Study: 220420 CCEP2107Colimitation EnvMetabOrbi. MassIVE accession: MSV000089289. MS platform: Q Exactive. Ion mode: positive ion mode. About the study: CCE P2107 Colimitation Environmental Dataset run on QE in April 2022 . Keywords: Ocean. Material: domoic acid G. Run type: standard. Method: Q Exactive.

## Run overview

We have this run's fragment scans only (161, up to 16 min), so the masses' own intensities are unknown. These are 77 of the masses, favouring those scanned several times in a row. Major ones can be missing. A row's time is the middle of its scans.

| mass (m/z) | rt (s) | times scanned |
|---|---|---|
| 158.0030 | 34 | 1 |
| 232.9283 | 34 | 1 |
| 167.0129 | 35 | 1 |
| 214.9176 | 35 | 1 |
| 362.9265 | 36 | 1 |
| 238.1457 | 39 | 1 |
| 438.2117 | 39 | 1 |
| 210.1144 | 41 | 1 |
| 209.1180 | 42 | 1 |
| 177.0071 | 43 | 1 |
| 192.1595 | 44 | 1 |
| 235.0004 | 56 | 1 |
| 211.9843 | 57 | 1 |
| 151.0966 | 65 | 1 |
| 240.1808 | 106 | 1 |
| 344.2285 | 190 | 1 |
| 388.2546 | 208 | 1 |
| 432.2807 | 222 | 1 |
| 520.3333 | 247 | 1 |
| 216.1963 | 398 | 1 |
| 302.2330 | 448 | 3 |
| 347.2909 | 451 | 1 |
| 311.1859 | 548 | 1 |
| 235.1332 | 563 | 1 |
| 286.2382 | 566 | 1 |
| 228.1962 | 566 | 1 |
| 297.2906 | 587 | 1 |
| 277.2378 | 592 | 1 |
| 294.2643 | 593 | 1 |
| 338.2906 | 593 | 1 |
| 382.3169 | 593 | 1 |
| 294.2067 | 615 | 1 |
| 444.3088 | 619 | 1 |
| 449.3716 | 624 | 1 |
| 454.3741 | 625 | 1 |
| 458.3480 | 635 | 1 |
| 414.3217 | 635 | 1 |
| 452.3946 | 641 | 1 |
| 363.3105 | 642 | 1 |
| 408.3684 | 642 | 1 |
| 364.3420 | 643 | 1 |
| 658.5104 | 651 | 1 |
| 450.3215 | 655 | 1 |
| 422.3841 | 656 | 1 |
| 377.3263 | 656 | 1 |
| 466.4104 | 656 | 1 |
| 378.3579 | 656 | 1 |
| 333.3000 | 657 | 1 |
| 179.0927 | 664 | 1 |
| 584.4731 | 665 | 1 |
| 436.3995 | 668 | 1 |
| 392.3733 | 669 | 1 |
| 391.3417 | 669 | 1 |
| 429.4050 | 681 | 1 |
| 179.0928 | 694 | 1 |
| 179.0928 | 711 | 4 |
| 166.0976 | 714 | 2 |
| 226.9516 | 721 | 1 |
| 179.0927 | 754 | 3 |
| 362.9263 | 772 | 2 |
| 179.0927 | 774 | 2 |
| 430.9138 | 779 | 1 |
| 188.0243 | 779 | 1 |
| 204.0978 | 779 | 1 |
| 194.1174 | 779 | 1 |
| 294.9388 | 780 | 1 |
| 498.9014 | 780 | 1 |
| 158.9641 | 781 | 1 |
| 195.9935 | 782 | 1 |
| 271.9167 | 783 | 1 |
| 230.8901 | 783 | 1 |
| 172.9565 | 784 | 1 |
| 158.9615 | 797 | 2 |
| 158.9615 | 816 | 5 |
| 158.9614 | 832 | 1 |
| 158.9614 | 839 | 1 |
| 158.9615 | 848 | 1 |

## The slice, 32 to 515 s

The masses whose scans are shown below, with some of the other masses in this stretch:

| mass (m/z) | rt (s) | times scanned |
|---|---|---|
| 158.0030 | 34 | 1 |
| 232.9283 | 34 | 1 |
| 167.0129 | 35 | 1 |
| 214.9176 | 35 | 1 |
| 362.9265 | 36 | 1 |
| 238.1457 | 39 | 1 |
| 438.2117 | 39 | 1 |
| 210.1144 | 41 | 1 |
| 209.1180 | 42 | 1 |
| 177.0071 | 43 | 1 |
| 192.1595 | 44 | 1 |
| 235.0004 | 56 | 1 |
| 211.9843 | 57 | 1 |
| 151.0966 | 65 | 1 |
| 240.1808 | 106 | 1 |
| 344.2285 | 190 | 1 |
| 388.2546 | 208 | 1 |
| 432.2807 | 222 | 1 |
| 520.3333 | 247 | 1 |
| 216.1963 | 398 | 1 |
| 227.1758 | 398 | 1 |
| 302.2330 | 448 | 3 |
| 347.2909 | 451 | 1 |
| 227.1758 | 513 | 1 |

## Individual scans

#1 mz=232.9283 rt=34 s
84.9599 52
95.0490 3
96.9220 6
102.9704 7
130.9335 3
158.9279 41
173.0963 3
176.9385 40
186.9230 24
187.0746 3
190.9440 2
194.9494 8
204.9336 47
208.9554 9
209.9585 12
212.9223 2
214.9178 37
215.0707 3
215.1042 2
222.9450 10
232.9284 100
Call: Likely inorganic or metal-containing ion.

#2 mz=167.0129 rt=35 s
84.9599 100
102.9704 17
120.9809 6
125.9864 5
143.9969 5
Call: Likely inorganic or metal-containing ion.

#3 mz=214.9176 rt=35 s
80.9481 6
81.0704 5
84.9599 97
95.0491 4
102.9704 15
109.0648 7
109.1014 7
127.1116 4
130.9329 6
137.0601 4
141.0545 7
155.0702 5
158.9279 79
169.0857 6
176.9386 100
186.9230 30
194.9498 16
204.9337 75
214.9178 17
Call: Likely inorganic or metal-containing ion.

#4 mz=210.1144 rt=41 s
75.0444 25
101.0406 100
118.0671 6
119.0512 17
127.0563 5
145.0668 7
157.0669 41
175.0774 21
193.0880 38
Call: Best ion formula, uncertain: C11H16NO3+. Much of the strong signal is not assigned to this ion.

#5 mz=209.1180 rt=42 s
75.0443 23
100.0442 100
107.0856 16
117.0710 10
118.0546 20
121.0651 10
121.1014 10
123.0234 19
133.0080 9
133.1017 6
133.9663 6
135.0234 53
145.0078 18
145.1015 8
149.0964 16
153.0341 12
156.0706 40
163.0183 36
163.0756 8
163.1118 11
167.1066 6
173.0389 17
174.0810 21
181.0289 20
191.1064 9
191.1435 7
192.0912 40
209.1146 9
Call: Best ion formula, uncertain: C12H17O3+. May be an in-source fragment. Much of the strong signal is not assigned to this ion.

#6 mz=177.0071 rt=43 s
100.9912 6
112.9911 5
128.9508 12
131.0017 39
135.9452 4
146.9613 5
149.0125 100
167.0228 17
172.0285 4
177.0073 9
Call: Probably not a sample metabolite as such: calcium adduct ion, CaC4H9O5+.

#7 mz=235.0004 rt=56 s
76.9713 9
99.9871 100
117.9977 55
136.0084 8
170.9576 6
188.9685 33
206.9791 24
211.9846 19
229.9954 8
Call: Likely inorganic or metal-containing ion.

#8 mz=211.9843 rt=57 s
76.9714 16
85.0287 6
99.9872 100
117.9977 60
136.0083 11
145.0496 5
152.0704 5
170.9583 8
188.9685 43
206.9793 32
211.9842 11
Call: No formula scored well. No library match.

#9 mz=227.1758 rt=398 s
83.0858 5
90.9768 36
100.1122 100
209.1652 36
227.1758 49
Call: [M+H]+ of C12H22N2O2; best candidate, uncertain: 1,8-diazacyclotetradecane-2,7-dione, O=C1CCCCC(=O)NCCCCCCN1.
Chance of each structure for C12H22N2O2 [M+H]+:
1,8-diazacyclotetradecane-2,7-dione, O=C1CCCCC(=O)NCCCCCCN1 (0.65)
none of these (0.35)
Assigned peaks:
83.0858 = C6H11+ (C6H12N2O2 lost)
100.1122 = C6H14N+ (C6H9NO2 lost)
209.1652 = C12H21N2O+ (H2O lost)
227.1758 = precursor

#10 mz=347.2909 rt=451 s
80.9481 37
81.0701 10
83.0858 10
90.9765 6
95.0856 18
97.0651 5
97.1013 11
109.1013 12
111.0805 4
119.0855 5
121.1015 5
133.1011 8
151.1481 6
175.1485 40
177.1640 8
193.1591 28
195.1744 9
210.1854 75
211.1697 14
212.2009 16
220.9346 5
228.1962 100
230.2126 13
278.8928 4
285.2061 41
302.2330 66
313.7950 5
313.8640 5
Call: Mass differences fit C2H7N to 302.2330. Fragments with one fitting formula: 151.1481 C11H19+, 133.1011 C10H13+, 109.1013 C8H13+, 97.1013 C7H13+, 95.0856 C7H11+, 83.0858 C6H11+, 81.0701 C6H9+. Formula candidates: C18H39N2O4+ 0.09. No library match.

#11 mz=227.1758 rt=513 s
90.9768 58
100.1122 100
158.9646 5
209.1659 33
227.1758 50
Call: [M+H]+ of C12H22N2O2; best candidate, uncertain: 1,8-diazacyclotetradecane-2,7-dione, O=C1CCCCC(=O)NCCCCCCN1.
Chance of each structure for C12H22N2O2 [M+H]+:
1,8-diazacyclotetradecane-2,7-dione, O=C1CCCCC(=O)NCCCCCCN1 (0.65)
none of these (0.35)
Assigned peaks:
100.1122 = C6H14N+ (C6H9NO2 lost)
209.1659 = C12H21N2O+ (H2O lost)
227.1758 = precursor

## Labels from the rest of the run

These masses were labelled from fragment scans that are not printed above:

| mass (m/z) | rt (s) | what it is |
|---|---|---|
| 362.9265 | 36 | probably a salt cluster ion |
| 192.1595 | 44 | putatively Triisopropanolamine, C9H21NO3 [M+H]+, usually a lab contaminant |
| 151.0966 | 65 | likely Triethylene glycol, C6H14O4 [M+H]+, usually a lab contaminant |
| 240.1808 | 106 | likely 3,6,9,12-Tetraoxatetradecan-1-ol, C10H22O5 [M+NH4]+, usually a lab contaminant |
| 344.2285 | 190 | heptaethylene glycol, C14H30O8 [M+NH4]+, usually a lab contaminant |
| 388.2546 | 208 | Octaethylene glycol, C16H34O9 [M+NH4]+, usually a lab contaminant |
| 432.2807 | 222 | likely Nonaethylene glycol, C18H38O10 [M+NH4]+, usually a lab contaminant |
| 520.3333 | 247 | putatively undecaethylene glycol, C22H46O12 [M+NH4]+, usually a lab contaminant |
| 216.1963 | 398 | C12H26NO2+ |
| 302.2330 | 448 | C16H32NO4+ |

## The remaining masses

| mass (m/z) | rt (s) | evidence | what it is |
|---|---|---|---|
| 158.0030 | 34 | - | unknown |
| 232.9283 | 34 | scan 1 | probably an inorganic or metal-containing ion |
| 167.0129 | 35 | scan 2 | probably an inorganic or metal-containing ion |
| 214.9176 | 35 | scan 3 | probably an inorganic or metal-containing ion |
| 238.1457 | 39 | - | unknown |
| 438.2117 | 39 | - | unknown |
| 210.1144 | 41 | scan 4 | tentatively C11H16NO3+ (the spectrum may be mixed) |
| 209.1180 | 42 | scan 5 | tentatively C12H17O3+ (the spectrum may be mixed) |
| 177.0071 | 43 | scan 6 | probably a calcium adduct ion |
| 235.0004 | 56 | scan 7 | probably an inorganic or metal-containing ion |
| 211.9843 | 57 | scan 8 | unknown |
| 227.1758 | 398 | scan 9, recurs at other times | tentatively 1,8-diazacyclotetradecane-2,7-dione, C12H22N2O2 [M+H]+, usually a lab contaminant (perhaps background, or a peak's tail) |
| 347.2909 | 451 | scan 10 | unknown |
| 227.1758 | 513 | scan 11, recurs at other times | tentatively 1,8-diazacyclotetradecane-2,7-dione, C12H22N2O2 [M+H]+, usually a lab contaminant (perhaps background, or a peak's tail) |